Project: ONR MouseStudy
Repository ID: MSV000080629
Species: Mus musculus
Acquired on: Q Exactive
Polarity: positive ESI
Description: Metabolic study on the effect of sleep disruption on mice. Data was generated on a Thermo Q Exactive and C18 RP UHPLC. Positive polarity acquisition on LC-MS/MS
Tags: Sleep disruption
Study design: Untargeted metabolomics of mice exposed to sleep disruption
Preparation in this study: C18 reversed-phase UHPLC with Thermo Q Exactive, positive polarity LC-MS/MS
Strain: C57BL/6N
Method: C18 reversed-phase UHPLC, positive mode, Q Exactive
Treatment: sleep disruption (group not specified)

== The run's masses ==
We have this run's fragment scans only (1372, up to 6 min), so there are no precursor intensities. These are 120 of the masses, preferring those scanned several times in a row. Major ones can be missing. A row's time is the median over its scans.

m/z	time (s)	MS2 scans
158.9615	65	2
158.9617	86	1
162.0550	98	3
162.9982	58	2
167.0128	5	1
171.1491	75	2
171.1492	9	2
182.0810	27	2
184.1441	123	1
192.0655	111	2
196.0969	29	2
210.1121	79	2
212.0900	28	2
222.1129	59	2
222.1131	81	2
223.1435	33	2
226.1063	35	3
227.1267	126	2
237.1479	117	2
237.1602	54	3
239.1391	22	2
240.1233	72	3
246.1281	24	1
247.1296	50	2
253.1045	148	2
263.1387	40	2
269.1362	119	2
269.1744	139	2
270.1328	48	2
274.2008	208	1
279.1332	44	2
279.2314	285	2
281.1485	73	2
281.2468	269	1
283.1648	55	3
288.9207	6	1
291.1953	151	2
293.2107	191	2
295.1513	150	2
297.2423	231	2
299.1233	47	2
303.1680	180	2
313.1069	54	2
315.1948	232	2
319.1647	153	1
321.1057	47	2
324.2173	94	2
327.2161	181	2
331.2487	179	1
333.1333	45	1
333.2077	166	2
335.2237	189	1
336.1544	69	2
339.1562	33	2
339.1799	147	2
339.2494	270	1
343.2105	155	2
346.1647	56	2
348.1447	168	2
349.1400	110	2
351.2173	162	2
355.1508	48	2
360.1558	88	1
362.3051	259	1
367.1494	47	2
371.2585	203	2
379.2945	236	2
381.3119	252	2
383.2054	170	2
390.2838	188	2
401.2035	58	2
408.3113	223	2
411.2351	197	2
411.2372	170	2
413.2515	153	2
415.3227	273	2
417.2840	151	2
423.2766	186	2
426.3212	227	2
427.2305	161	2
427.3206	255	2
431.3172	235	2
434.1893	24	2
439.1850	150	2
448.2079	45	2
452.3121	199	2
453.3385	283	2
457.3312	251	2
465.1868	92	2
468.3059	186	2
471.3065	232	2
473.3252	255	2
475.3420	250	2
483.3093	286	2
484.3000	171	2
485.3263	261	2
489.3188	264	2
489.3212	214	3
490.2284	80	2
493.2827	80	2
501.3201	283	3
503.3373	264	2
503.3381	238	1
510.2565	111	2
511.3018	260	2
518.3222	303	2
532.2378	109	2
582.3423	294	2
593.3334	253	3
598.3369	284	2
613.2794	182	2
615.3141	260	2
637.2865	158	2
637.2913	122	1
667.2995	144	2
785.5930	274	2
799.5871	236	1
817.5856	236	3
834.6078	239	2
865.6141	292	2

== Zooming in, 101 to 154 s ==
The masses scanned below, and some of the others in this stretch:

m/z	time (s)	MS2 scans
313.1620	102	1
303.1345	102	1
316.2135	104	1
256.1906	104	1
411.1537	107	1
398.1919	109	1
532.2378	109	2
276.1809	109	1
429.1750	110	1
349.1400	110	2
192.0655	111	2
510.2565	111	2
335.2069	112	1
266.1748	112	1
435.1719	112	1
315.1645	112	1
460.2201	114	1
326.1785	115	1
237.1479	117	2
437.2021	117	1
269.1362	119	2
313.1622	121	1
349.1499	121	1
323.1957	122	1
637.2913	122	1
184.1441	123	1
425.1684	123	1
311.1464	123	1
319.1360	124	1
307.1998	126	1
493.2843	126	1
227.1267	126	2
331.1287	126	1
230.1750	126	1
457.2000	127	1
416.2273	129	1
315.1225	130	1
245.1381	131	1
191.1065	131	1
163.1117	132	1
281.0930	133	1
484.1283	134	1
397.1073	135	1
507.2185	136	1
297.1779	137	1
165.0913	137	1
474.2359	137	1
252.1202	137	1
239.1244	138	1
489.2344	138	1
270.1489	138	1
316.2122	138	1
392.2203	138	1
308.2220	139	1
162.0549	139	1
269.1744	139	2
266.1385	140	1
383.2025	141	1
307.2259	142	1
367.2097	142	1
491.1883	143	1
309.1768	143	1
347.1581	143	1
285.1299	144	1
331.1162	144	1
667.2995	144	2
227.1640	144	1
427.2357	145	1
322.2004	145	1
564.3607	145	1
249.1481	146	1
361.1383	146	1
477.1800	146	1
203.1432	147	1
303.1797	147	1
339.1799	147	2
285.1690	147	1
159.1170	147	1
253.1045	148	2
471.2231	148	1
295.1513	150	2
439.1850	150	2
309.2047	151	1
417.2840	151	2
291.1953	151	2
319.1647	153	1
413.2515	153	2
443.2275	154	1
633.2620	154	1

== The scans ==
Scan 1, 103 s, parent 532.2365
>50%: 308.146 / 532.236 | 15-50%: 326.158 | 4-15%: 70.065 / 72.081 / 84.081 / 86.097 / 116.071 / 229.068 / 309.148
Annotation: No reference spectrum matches. No formula scored well. By mass alone: 116.071 C5H10NO2+, 86.097 C5H12N+, 84.081 C5H10N+, 72.081 C4H10N+, 70.065 C4H8N+.

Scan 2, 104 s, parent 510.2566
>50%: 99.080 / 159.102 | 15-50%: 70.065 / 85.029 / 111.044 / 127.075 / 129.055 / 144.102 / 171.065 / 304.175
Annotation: Tentative composition C22H40NO12+. A better scan would help confirm this. (p = 0.63).
Assigned peaks: 85.029 = C4H5O2+; 99.080 = C6H11O+; 111.044 = C6H7O2+; 127.075 = C7H11O2+; 129.055 = C6H9O3+; 159.102 = C8H15O3+; 171.065 = C8H11O4+; 304.175 = C14H26NO6+

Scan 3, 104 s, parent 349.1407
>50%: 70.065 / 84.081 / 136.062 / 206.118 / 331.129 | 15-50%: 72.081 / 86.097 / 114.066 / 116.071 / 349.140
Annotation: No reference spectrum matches. No formula scored well. By mass alone: 116.071 C5H10NO2+, 86.097 C5H12N+, 84.081 C5H10N+, 72.081 C4H10N+, 70.065 C4H8N+.

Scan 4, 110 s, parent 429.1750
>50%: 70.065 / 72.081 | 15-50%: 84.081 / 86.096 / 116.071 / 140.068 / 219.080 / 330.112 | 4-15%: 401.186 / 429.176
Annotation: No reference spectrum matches. No formula scored well. By mass alone: 116.071 C5H10NO2+, 86.096 C5H12N+, 84.081 C5H10N+, 72.081 C4H10N+, 70.065 C4H8N+.

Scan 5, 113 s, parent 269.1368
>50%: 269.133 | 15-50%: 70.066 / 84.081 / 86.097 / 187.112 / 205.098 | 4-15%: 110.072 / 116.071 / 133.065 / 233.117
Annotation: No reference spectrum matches. No formula scored well. Precursor loses 2 H2O to 233.117. By mass alone: 116.071 C5H10NO2+, 86.097 C5H12N+, 84.081 C5H10N+, 70.066 C4H8N+.

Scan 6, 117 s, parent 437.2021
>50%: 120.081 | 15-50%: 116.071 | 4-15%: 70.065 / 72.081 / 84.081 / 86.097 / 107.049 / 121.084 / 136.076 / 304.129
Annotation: Tentative composition C20H29N4O7+. This spectrum alone may not be enough to confirm it. (p = 0.64).
Assigned peaks: 70.065 = C4H8N+; 72.081 = C4H10N+; 84.081 = C5H10N+; 86.097 = C5H12N+; 107.049 = C7H7O+; 116.071 = C5H10NO2+; 120.081 = C8H10N+; 136.076 = C8H10NO+; 304.129 = C15H18N3O4+

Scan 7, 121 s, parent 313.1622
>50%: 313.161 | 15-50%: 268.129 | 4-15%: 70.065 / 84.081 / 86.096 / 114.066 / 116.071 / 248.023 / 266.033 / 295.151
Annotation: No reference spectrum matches. No formula scored well. Precursor loses H2O to 295.151. By mass alone: 116.071 C5H10NO2+, 114.066 C4H8N3O+, 86.096 C5H12N+, 84.081 C5H10N+, 70.065 C4H8N+.

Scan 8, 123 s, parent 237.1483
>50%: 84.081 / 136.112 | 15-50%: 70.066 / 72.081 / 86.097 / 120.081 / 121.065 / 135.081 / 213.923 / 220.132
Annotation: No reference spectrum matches. No formula scored well. By mass alone: 135.081 C9H11O+, 121.065 C8H9O+, 86.097 C5H12N+, 84.081 C5H10N+, 72.081 C4H10N+, 70.066 C4H8N+.

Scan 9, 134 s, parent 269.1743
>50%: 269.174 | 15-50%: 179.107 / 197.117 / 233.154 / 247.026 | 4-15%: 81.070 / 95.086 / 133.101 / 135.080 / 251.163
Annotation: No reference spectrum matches. No formula scored well. Precursor loses H2O to 251.163, 2 H2O to 233.154. By mass alone: 95.086 C7H11+, 81.070 C6H9+.

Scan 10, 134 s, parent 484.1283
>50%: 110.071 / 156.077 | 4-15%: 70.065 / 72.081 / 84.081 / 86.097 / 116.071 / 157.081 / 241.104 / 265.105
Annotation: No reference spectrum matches. Tentative formulas, best first: C16H23N5NaO11+ 0.14. By mass alone: 116.071 C5H10NO2+, 110.071 C5H8N3+, 86.097 C5H12N+, 84.081 C5H10N+, 70.065 C4H8N+.

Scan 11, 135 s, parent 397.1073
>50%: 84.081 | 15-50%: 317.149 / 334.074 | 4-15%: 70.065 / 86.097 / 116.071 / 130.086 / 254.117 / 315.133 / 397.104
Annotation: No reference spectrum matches. No formula scored well. By mass alone: 130.086 C6H12NO2+, 116.071 C5H10NO2+, 86.097 C5H12N+, 84.081 C5H10N+, 70.065 C4H8N+.

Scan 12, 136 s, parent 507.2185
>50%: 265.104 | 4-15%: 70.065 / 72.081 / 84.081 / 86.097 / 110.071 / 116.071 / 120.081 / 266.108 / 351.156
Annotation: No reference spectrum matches. No formula scored well. By mass alone: 120.081 C8H10N+, 116.071 C5H10NO2+, 86.097 C5H12N+, 84.081 C5H10N+, 72.081 C4H10N+, 70.065 C4H8N+.

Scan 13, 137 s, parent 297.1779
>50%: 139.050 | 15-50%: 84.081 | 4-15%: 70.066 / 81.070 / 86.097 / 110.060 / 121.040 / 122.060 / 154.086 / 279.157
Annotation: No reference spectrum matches. No formula scored well. By mass alone: 86.097 C5H12N+, 84.081 C5H10N+, 81.070 C6H9+, 70.066 C4H8N+.

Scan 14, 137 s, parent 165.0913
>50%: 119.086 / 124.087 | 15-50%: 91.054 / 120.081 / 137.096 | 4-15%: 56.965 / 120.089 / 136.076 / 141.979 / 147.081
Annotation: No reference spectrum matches. No formula scored well. Precursor loses CO to 137.096, CH2O2 to 119.086. By mass alone: 137.096 C9H13O+, 136.076 C8H10NO+, 120.081 C8H10N+, 119.086 C9H11+, 91.054 C7H7+.

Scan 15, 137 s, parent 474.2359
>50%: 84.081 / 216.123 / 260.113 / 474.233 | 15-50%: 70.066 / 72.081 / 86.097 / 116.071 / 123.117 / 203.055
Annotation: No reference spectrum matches. No formula scored well. By mass alone: 123.117 C9H15+, 116.071 C5H10NO2+, 86.097 C5H12N+, 84.081 C5H10N+, 72.081 C4H10N+, 70.066 C4H8N+.

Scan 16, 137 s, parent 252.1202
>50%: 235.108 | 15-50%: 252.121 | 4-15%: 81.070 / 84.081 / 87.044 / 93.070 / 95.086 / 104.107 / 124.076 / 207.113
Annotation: Composition C11H19NNaO4+; not identified further. This ion alone may not settle the call. Some main peaks are unassigned, so the spectrum may be mixed.

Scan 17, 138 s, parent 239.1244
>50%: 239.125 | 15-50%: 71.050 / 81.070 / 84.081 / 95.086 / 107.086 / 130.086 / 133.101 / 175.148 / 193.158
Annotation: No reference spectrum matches. No formula scored well. By mass alone: 130.086 C6H12NO2+, 95.086 C7H11+, 81.070 C6H9+, 71.050 C4H7O+.

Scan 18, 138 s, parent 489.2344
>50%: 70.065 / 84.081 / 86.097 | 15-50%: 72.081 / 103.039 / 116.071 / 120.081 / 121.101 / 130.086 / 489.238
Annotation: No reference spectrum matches. Tentative formulas, best first: C24H33N4O7+ 0.10. By mass alone: 120.081 C8H10N+, 116.071 C5H10NO2+, 103.039 C4H7O3+, 86.097 C5H12N+, 84.081 C5H10N+, 72.081 C4H10N+, 70.065 C4H8N+.

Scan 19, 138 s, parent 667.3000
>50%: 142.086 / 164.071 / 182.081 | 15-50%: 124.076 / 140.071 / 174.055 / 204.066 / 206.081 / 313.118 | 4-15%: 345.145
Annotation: Tentative composition C34H43N4O10+. (p = 0.59).
Assigned peaks: 124.076 = C7H10NO+; 140.071 = C7H10NO2+; 142.086 = C7H12NO2+; 164.071 = C9H10NO2+; 174.055 = C10H8NO2+; 182.081 = C9H12NO3+; 204.066 = C11H10NO3+; 206.081 = C11H12NO3+; 313.118 = C17H17N2O4+; 345.145 = C18H21N2O5+

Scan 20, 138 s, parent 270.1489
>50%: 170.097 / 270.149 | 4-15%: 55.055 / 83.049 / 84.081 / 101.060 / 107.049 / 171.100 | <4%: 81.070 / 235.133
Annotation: Tentative composition C17H20NO2+. (p = 0.56).
Possible structures for C17H20NO2 [M]+ (probability): O=C(O)CCCC[n+]1ccc(Cc2ccccc2)cc1 (in silico), p=0.06; O=C(O)CCCC[n+]1cccc(Cc2ccccc2)c1 (in silico), p=0.06; not listed, p=0.88
Assigned peaks: 55.055 = C4H7+; 81.070 = C6H9+; 83.049 = C5H7O+; 84.081 = C5H10N+; 101.060 = C5H9O2+; 107.049 = C7H7O+; 170.097 = C12H12N+; 270.149 = C17H20NO2+ precursor

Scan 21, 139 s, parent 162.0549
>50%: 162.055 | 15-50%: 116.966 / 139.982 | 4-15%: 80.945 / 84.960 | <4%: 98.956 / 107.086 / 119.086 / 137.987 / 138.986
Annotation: Tentative composition C9H8NO2+. A better scan would help confirm this.

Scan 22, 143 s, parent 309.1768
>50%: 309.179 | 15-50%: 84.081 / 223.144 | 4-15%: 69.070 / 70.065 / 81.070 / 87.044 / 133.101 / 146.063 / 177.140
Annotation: Tentative composition C14H26N2NaO4+. This spectrum alone may not be enough to confirm it. (p = 0.54).
Assigned peaks: 69.070 = C5H9+; 70.065 = C4H8N+; 81.070 = C6H9+; 84.081 = C5H10N+; 87.044 = C4H7O2+; 177.140 = C11H17N2+; 223.144 = C12H19N2O2+; 309.179 = C14H26N2NaO4+ precursor

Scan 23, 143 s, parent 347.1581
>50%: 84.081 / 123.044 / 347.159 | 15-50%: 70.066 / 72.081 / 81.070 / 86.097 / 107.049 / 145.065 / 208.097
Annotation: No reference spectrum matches. No formula scored well. By mass alone: 123.044 C7H7O2+, 107.049 C7H7O+, 86.097 C5H12N+, 84.081 C5H10N+, 81.070 C6H9+, 72.081 C4H10N+, 70.066 C4H8N+.

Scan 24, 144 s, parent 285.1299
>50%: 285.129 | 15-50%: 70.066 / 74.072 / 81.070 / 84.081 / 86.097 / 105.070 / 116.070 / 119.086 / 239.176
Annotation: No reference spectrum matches. Tentative formulas, best first: C10H17N6O4+ 0.10. By mass alone: 119.086 C9H11+, 116.070 C5H10NO2+, 105.070 C8H9+, 84.081 C5H10N+, 81.070 C6H9+, 74.072 C2H8N3+, 70.066 C4H8N+.

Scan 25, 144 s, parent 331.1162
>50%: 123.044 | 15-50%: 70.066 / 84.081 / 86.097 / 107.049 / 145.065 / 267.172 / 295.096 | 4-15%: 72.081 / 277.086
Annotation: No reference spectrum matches. No formula scored well. Precursor loses 2 H2O to 295.096, 3 H2O to 277.086. By mass alone: 123.044 C7H7O2+, 107.049 C7H7O+, 86.097 C5H12N+, 84.081 C5H10N+, 72.081 C4H10N+, 70.066 C4H8N+.

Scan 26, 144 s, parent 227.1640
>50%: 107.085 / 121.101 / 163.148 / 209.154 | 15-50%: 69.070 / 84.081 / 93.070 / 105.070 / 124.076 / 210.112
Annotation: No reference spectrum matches. No formula scored well. Precursor loses H2O to 209.154, CH2O2 + H2O to 163.148. By mass alone: 163.148 C12H19+, 107.085 C8H11+, 93.070 C7H9+, 69.070 C5H9+.

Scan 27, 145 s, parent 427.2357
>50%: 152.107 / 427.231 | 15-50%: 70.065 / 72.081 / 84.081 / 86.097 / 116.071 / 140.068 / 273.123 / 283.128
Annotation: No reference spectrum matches. No formula scored well. By mass alone: 152.107 C9H14NO+, 116.071 C5H10NO2+, 86.097 C5H12N+, 84.081 C5H10N+, 72.081 C4H10N+, 70.065 C4H8N+.

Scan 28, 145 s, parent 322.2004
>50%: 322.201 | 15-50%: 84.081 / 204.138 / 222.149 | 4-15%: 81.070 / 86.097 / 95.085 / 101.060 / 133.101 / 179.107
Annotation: Tentative composition C18H28NO4+. (p = 0.69).
Assigned peaks: 81.070 = C6H9+; 84.081 = C5H10N+; 86.097 = C5H12N+; 95.085 = C7H11+; 101.060 = C5H9O2+; 179.107 = C11H15O2+; 204.138 = C13H18NO+; 222.149 = C13H20NO2+; 322.201 = C18H28NO4+ precursor

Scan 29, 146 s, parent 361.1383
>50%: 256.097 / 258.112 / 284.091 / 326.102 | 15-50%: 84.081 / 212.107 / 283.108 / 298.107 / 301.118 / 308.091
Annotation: Tentative composition C18H21N2O6+. This spectrum alone may not be enough to confirm it. (p = 0.62).
Assigned peaks: 84.081 = C5H10N+; 212.107 = C14H14NO+; 256.097 = C15H14NO3+; 258.112 = C15H16NO3+; 283.108 = C16H15N2O3+ loss of C2H6O3; 284.091 = C16H14NO4+ loss of C2H7NO2; 298.107 = C17H16NO4+ loss of CH5NO2; 301.118 = C16H17N2O4+ loss of C2H4O2; 308.091 = C18H14NO4+ loss of 2 H2O + NH3; 326.102 = C18H16NO5+ loss of H2O + NH3

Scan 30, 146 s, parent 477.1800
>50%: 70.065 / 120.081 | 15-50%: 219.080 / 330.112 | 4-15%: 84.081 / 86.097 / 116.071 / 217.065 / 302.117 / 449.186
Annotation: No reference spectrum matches. Tentative formulas, best first: C22H29N4O6S+ 0.10. Precursor loses CO to 449.186. By mass alone: 120.081 C8H10N+, 116.071 C5H10NO2+, 86.097 C5H12N+, 84.081 C5H10N+, 70.065 C4H8N+.

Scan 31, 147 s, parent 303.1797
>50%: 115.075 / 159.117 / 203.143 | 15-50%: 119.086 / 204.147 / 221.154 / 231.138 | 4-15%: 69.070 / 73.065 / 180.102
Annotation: Ion C15H27O6+, likely [M+H]+ of C15H26O6; structure open. (p = 0.75).
Assigned peaks: 69.070 = C5H9+; 73.065 = C4H9O+; 115.075 = C6H11O2+; 119.086 = C9H11+; 159.117 = C12H15+; 203.143 = C14H19O+; 221.154 = C14H21O2+; 231.138 = C15H19O2+

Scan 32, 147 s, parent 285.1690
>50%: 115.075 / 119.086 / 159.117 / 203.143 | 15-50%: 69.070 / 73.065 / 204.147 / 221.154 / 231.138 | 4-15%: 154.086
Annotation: Elutes with scan 31, and the two masses fit one molecule, C15H26O6, as [M+H]+ there and [M+H-H2O]+ here. That would make the ion C15H25O5+.
Assigned peaks: 69.070 = C5H9+; 73.065 = C4H9O+; 115.075 = C6H11O2+; 119.086 = C9H11+; 159.117 = C12H15+; 203.143 = C14H19O+; 221.154 = C14H21O2+ loss of CH2O2 + H2O; 231.138 = C15H19O2+ loss of 3 H2O

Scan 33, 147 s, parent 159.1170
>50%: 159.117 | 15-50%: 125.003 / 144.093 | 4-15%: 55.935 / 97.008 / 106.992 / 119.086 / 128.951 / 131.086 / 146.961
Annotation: Tentative composition C12H15+.

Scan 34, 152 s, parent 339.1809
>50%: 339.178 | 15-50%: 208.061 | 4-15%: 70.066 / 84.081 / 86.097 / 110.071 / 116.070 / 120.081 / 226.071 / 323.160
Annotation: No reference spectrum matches. No formula scored well. By mass alone: 120.081 C8H10N+, 116.070 C5H10NO2+, 86.097 C5H12N+, 84.081 C5H10N+, 70.066 C4H8N+.

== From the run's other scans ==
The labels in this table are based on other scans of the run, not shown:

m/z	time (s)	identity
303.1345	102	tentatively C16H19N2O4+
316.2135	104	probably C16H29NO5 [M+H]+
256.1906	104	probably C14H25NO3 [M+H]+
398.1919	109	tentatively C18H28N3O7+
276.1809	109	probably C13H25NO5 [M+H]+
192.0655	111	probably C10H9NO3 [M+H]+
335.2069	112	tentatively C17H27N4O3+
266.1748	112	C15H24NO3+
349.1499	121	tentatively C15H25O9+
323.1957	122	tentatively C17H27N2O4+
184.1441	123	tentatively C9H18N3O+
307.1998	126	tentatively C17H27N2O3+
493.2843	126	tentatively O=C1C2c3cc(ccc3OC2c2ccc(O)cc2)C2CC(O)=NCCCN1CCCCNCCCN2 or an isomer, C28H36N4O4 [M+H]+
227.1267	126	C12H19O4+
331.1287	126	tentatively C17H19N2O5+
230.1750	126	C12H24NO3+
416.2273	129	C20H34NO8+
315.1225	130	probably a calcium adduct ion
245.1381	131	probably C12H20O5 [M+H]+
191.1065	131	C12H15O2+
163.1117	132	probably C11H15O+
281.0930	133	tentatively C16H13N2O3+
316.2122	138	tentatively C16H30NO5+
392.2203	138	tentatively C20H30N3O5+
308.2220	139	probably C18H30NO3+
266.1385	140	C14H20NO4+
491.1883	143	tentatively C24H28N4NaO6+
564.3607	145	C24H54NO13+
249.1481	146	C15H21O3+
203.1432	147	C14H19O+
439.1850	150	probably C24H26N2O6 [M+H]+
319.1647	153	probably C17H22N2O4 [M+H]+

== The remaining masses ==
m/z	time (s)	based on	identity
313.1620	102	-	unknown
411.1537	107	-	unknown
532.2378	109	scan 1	unknown
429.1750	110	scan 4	unknown
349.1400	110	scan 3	unknown
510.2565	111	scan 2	tentatively C22H40NO12+
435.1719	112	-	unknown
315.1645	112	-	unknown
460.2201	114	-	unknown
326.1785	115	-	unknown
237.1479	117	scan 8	unknown
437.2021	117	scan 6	tentatively C20H29N4O7+
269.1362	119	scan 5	unknown
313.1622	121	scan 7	unknown
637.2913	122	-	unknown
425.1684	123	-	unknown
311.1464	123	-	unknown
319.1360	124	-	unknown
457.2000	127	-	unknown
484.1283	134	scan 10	unknown
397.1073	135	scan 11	unknown
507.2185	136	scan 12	unknown
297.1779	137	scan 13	unknown
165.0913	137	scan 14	unknown
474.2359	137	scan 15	unknown
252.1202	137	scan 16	probably C11H19NNaO4+ (the spectrum may be mixed)
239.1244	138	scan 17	unknown
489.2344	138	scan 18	unknown
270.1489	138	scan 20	tentatively C17H20NO2+
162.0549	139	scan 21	tentatively C9H8NO2+
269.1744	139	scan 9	unknown
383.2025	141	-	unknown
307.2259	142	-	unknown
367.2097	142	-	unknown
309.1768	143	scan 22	tentatively C14H26N2NaO4+
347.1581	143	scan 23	unknown
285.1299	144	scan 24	unknown
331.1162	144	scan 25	unknown
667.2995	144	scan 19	tentatively C34H43N4O10+
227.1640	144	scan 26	unknown
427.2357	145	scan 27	unknown
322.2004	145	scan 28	tentatively C18H28NO4+
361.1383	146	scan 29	tentatively C18H21N2O6+
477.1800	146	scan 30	unknown
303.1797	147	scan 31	probably C15H26O6 [M+H]+
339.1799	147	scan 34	unknown
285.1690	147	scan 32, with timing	probably [M+H-H2O]+ of the molecule that gives 303.1797 (C15H26O6)
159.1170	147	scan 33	tentatively C12H15+
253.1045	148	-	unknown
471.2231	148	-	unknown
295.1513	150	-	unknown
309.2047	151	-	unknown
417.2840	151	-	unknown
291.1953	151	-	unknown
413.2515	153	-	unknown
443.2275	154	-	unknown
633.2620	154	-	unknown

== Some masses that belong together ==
- At 147 s, 2 masses probably come from one molecule, C15H26O6: 303.1797 [M+H]+ and 285.1690 [M+H-H2O]+.